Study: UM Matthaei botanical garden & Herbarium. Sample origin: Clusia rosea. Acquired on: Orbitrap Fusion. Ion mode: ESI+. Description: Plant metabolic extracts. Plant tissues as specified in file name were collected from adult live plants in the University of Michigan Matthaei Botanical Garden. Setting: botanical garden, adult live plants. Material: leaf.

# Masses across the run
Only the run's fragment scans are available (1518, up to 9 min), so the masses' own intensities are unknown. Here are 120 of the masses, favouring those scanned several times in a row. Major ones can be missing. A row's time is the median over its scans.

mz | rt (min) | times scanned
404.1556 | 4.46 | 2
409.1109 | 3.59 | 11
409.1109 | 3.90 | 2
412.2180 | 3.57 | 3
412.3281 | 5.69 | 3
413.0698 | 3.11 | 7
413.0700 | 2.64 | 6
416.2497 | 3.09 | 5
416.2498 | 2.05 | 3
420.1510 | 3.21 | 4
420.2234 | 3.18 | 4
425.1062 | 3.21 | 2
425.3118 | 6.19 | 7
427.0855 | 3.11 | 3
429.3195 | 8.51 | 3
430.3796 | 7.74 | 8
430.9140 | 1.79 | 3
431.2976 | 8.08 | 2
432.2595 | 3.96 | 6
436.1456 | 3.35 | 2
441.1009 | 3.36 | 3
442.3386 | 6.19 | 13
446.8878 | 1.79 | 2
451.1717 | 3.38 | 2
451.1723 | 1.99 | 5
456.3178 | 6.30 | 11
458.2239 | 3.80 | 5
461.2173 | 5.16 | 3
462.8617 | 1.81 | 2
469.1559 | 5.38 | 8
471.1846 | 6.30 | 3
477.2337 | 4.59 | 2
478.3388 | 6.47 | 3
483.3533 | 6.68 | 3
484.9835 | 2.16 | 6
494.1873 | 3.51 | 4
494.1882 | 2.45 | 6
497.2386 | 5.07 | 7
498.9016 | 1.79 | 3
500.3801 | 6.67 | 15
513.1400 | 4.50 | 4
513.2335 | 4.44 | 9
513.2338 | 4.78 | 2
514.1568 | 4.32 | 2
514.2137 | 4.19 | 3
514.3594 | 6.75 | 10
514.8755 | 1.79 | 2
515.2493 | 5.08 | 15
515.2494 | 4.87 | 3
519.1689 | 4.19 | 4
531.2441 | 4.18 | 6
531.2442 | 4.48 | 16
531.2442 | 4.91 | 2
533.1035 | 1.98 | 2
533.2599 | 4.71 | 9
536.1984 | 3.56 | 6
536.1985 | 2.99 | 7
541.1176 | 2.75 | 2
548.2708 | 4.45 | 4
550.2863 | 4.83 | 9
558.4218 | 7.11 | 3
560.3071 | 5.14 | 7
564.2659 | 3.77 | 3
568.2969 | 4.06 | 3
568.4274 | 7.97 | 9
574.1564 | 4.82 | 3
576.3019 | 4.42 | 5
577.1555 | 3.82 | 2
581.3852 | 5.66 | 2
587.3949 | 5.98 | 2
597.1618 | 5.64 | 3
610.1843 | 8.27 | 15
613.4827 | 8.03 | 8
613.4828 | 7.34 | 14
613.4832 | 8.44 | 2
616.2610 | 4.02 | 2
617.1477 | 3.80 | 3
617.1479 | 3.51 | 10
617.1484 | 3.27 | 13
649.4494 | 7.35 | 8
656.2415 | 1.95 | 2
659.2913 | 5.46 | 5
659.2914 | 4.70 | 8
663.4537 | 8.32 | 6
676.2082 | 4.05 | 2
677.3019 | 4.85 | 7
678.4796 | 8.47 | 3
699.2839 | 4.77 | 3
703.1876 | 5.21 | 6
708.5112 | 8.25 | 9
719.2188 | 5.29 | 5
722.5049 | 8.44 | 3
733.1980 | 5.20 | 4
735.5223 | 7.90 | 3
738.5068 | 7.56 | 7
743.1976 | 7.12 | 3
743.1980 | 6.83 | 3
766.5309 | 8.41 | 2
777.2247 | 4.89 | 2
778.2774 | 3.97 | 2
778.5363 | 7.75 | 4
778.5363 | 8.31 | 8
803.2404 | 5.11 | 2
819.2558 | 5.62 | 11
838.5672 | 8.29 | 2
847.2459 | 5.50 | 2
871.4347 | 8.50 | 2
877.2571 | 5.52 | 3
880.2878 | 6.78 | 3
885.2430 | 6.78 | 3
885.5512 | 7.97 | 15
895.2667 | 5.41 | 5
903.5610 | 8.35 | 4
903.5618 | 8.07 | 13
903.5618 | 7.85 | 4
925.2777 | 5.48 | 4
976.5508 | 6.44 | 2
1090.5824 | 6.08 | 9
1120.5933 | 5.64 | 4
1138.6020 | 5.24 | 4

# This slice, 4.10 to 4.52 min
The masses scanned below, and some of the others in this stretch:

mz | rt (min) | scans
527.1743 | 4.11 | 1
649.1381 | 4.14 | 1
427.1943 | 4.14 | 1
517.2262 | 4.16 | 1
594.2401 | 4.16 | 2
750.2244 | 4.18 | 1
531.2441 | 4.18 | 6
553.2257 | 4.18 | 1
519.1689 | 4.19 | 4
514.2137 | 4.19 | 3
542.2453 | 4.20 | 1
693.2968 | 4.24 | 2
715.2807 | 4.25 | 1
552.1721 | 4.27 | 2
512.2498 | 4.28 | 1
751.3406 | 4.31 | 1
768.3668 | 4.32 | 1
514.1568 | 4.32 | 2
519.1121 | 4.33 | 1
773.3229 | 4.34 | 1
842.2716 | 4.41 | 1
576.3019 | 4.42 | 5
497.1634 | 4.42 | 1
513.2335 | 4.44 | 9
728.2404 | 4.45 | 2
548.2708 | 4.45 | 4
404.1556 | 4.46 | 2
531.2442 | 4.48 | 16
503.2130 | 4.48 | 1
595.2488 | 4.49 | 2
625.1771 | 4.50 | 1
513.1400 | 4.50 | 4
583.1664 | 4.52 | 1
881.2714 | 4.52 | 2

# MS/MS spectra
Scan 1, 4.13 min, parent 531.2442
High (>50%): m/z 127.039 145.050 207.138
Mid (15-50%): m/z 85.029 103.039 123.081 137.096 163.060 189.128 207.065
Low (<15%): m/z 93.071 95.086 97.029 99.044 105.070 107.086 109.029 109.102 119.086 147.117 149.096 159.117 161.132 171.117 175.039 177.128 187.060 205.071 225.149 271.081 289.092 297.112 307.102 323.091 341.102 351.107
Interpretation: Ion C25H39O12+, likely [M+H]+ of C25H38O12; structure open. Confidence 0.78.
Peak formulas, by exact mass:
- 307.102: C12H19O9+
- 271.081: C12H15O7+
- 225.149: C13H21O3+
- 207.138: C13H19O2+
- 207.065: C11H11O4+
- 205.071: C8H13O6+
- 189.128: C13H17O+
- 187.060: C8H11O5+
- 177.128: C12H17O+
- 163.060: C6H11O5+
- 161.132: C12H17+
- 159.117: C12H15+
- 147.117: C11H15+
- 145.050: C6H9O4+
- 137.096: C9H13O+
- 123.081: C8H11O+
- 119.086: C9H11+
- 109.102: C8H13+
- 109.029: C6H5O2+
- 107.086: C8H11+
- 103.039: C4H7O3+
- 99.044: C5H7O2+
- 97.029: C5H5O2+
- 85.029: C4H5O2+

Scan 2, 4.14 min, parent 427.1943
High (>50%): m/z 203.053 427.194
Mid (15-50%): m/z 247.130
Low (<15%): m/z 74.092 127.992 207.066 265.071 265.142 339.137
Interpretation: Composition C19H32NaO9+; not identified further. Confidence 0.99.
Peak formulas, by exact mass:
- 427.194: C19H32NaO9+ (precursor)
- 265.142: C13H22NaO4+
- 247.130: C13H20NaO3+
- 203.053: C6H12NaO6+

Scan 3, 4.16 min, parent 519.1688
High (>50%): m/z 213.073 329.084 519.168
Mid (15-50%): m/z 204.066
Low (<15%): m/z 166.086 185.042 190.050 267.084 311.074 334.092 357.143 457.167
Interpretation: Ion C20H32NaO14+, likely [M+Na]+ of C20H32O14; structure open. Confidence 0.97. Class: Saccharolipids.
Peak formulas, by exact mass:
- 519.168: C20H32NaO14+ (precursor)
- 329.084: C12H18NaO9+
- 213.073: C8H14NaO5+
- 185.042: C6H10NaO5+

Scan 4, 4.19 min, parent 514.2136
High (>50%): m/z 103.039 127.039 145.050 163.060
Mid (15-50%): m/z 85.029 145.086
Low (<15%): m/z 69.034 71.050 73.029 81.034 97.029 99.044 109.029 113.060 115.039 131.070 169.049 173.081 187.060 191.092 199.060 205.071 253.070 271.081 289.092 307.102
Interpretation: Appears at about the same time as scan 3, and together they fit one molecule, C20H32O14, as [M+Na]+ there and [M+NH4]+ here. So this ion is probably C20H36NO14+.
Peak formulas, by exact mass:
- 307.102: C12H19O9+
- 289.092: C12H17O8+
- 271.081: C12H15O7+
- 205.071: C8H13O6+
- 187.060: C8H11O5+
- 163.060: C6H11O5+
- 145.086: C7H13O3+
- 145.050: C6H9O4+
- 109.029: C6H5O2+
- 103.039: C4H7O3+
- 99.044: C5H7O2+
- 97.029: C5H5O2+
- 85.029: C4H5O2+

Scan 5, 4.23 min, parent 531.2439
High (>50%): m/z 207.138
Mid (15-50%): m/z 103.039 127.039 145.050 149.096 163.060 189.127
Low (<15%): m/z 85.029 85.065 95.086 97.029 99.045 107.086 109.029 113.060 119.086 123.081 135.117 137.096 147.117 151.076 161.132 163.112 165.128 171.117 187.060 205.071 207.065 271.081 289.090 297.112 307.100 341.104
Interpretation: Composition C25H39O12+; not identified further. Confidence 0.99.
Peak formulas, by exact mass:
- 207.138: C13H19O2+
- 189.127: C13H17O+
- 163.060: C6H11O5+
- 161.132: C12H17+
- 149.096: C10H13O+
- 145.050: C6H9O4+
- 123.081: C8H11O+
- 103.039: C4H7O3+
- 95.086: C7H11+
- 85.029: C4H5O2+

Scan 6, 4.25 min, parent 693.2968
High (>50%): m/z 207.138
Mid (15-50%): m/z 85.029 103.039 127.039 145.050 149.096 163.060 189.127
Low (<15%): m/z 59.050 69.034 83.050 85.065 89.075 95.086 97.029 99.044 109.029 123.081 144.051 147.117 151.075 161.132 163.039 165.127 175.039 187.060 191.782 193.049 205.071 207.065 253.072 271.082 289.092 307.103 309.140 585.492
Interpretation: Composition C31H49O17+; not identified further. Confidence 0.96.
Peak formulas, by exact mass:
- 307.103: C12H19O9+
- 289.092: C12H17O8+
- 271.082: C12H15O7+
- 207.138: C13H19O2+
- 207.065: C11H11O4+
- 193.049: C10H9O4+
- 189.127: C13H17O+
- 187.060: C8H11O5+
- 163.060: C6H11O5+
- 149.096: C10H13O+
- 145.050: C6H9O4+
- 109.029: C6H5O2+
- 103.039: C4H7O3+
- 97.029: C5H5O2+
- 85.029: C4H5O2+

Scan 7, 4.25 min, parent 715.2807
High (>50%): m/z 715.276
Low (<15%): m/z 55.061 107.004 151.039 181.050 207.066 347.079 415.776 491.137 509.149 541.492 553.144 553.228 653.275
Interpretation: Ion C31H48NaO17+, likely [M+Na]+ of C31H48O17; structure open. This ion alone may not settle the call. Confidence 0.78.
Peak formulas, by exact mass:
- 715.276: C31H48NaO17+ (precursor)
- 553.228: C27H37O12+
- 491.137: C18H28NaO14+
- 207.066: C11H11O4+
- 181.050: C9H9O4+
- 151.039: C8H7O3+

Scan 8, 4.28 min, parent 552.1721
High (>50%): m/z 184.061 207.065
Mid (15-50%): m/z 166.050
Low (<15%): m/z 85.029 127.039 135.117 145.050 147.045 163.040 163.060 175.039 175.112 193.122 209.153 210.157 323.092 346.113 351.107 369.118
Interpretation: Composition C25H30NO13+; not identified further. Confidence 0.99.
Peak formulas, by exact mass:
- 351.107: C17H19O8+
- 323.092: C19H15O5+
- 207.065: C11H11O4+
- 184.061: C8H10NO4+
- 175.039: C10H7O3+
- 166.050: C8H8NO3+

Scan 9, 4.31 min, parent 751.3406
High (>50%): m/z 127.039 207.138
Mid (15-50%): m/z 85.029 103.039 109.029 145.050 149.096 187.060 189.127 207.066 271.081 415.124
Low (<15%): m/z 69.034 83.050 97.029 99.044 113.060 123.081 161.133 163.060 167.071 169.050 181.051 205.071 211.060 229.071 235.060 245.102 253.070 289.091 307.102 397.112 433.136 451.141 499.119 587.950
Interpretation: Candidate ion formulas, none certain: C34H55O18+, score 0.57. If right, neutral C34H54O18, [M+H]+. Under C34H55O18+: fragment formulas: 433.136 C18H25O12+, 415.124 C18H23O11+, 397.112 C18H21O10+, 289.091 C12H17O8+, 271.081 C12H15O7+, 253.070 C12H13O6+, 245.102 C11H17O6+, 235.060 C12H11O5+, 229.071 C10H13O6+, 207.138 C13H19O2+, 207.066 C11H11O4+, 205.071 C8H13O6+, 189.127 C13H17O+, 187.060 C8H11O5+, 169.050 C8H9O4+, 163.060 C6H11O5+, 149.096 C10H13O+, 145.050 C6H9O4+, 109.029 C6H5O2+, 103.039 C4H7O3+, 99.044 C5H7O2+, 97.029 C5H5O2+, 85.029 C4H5O2+. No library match.

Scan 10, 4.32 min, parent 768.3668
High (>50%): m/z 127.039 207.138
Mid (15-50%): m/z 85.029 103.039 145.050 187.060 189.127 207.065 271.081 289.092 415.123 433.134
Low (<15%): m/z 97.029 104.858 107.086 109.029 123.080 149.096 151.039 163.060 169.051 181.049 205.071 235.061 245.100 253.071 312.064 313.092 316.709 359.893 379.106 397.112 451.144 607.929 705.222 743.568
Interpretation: By mass alone: 163.060 C6H11O5+, 149.096 C10H13O+, 145.050 C6H9O4+, 109.029 C6H5O2+, 107.086 C8H11+, 103.039 C4H7O3+, 97.029 C5H5O2+, 85.029 C4H5O2+. No formula scored well. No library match.

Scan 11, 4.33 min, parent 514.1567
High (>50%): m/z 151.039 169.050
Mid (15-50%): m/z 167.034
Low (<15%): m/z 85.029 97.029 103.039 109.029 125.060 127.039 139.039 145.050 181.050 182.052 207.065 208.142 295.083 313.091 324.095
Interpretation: Ion C22H28NO13+, likely [M+NH4]+ of C22H24O13; structure open. Confidence 0.99.
Peak formulas, by exact mass:
- 169.050: C8H9O4+
- 167.034: C8H7O4+
- 151.039: C8H7O3+
- 125.060: C7H9O2+
Candidates for C22H24O13 [M+NH4]+, with the chance of each:
- 12% COc1cc(C(=O)Oc2cc(OC3OC(CO)C(O)C(O)C3O)cc(O)c2CC(=O)O)ccc1O
- 88% other

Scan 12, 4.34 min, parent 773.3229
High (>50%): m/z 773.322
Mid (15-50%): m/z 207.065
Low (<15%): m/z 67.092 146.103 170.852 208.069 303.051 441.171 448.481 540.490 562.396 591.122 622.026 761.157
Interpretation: Ion formula probably C36H53O18+.

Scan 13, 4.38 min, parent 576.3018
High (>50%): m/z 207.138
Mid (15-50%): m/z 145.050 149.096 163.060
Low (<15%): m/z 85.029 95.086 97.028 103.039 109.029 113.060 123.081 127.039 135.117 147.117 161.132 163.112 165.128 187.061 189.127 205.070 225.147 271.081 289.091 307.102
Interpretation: Ion C27H46NO12+, likely [M+NH4]+ of C27H42O12; structure open. Confidence 0.99.
Peak formulas, by exact mass:
- 307.102: C12H19O9+
- 207.138: C13H19O2+
- 189.127: C13H17O+
- 163.060: C6H11O5+
- 149.096: C10H13O+
- 145.050: C6H9O4+
- 103.039: C4H7O3+
- 85.029: C4H5O2+

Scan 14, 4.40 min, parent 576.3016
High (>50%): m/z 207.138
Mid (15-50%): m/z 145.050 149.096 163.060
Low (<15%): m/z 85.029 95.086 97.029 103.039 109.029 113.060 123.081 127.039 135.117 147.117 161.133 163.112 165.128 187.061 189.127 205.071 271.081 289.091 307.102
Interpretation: Ion C27H46NO12+, likely [M+NH4]+ of C27H42O12; structure open. Confidence 0.99.
Peak formulas, by exact mass:
- 307.102: C12H19O9+
- 207.138: C13H19O2+
- 189.127: C13H17O+
- 163.060: C6H11O5+
- 149.096: C10H13O+
- 145.050: C6H9O4+
- 103.039: C4H7O3+
- 85.029: C4H5O2+

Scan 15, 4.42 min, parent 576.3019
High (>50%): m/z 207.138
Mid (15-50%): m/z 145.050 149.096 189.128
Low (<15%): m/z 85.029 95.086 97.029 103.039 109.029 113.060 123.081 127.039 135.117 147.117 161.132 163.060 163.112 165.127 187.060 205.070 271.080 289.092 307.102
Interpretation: Ion C27H46NO12+, likely [M+NH4]+ of C27H42O12; structure open. Confidence 0.99.
Peak formulas, by exact mass:
- 307.102: C12H19O9+
- 207.138: C13H19O2+
- 189.128: C13H17O+
- 163.060: C6H11O5+
- 149.096: C10H13O+
- 145.050: C6H9O4+
- 103.039: C4H7O3+
- 85.029: C4H5O2+

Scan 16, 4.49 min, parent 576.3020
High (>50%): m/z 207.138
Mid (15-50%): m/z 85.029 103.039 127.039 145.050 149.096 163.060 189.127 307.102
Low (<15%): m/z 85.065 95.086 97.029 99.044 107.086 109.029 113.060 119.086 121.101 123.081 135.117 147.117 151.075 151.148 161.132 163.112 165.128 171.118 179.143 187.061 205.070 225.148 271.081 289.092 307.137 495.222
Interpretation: Ion C27H46NO12+, likely [M+NH4]+ of C27H42O12; structure open. Confidence 0.99.
Peak formulas, by exact mass:
- 307.102: C12H19O9+
- 289.092: C12H17O8+
- 271.081: C12H15O7+
- 207.138: C13H19O2+
- 205.070: C8H13O6+
- 189.127: C13H17O+
- 187.061: C8H11O5+
- 163.060: C6H11O5+
- 161.132: C12H17+
- 149.096: C10H13O+
- 145.050: C6H9O4+
- 123.081: C8H11O+
- 103.039: C4H7O3+
- 95.086: C7H11+
- 85.029: C4H5O2+

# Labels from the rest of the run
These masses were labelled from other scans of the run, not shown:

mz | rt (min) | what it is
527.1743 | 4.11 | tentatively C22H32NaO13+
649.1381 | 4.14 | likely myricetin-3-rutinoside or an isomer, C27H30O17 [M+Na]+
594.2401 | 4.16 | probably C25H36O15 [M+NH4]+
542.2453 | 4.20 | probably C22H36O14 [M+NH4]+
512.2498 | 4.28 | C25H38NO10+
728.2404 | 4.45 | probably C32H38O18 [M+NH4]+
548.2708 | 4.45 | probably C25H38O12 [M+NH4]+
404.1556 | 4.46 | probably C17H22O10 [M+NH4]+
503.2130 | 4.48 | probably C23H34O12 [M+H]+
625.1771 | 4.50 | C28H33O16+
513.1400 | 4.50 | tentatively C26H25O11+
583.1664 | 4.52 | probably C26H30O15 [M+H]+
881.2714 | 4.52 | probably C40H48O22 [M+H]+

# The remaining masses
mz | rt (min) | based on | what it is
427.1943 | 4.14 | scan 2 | C19H32NaO9+
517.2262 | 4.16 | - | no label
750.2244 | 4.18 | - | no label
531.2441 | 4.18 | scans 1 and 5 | probably C25H38O12 [M+H]+
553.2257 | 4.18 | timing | probably [M+Na]+ of the molecule that gives 531.2441 (C25H38O12)
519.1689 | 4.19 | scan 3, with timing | probably [M+Na]+ of the molecule that gives 514.2137 (C20H32O14)
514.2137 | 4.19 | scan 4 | probably C20H32O14 [M+NH4]+
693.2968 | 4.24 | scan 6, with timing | probably [M+H]+ of the molecule that gives 715.2807 (C31H48O17)
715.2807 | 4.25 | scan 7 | probably C31H48O17 [M+Na]+
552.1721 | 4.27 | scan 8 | C25H30NO13+
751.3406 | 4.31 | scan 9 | no label
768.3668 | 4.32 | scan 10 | no label
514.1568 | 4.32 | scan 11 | probably C22H24O13 [M+NH4]+
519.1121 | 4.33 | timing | probably [M+Na]+ of the molecule that gives 514.1568 (C22H24O13)
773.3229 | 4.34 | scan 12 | tentatively C36H53O18+
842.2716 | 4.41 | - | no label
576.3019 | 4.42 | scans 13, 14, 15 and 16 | probably C27H42O12 [M+NH4]+
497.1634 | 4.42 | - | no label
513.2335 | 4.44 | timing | probably [M+H-H2O]+ of the molecule that gives 548.2708 (C25H38O12)
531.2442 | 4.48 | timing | probably [M+H]+ of the molecule that gives 548.2708 (C25H38O12)
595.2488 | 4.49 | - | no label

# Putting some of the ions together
- At 4.18 min, 2 masses probably come from one molecule, C25H38O12: 531.2441 [M+H]+ and 553.2257 [M+Na]+.
- At 4.19 min, 2 masses probably come from one molecule, C20H32O14: 514.2137 [M+NH4]+ and 519.1689 [M+Na]+.
- At 4.25 min, 2 masses probably come from one molecule, C31H48O17: 715.2807 [M+Na]+ and 693.2968 [M+H]+.
- At 4.32 min, 2 masses probably come from one molecule, C22H24O13: 514.1568 [M+NH4]+ and 519.1121 [M+Na]+.
- At 4.45 min, 3 masses probably come from one molecule, C25H38O12: 548.2708 [M+NH4]+, 531.2442 [M+H]+ and 513.2335 [M+H-H2O]+.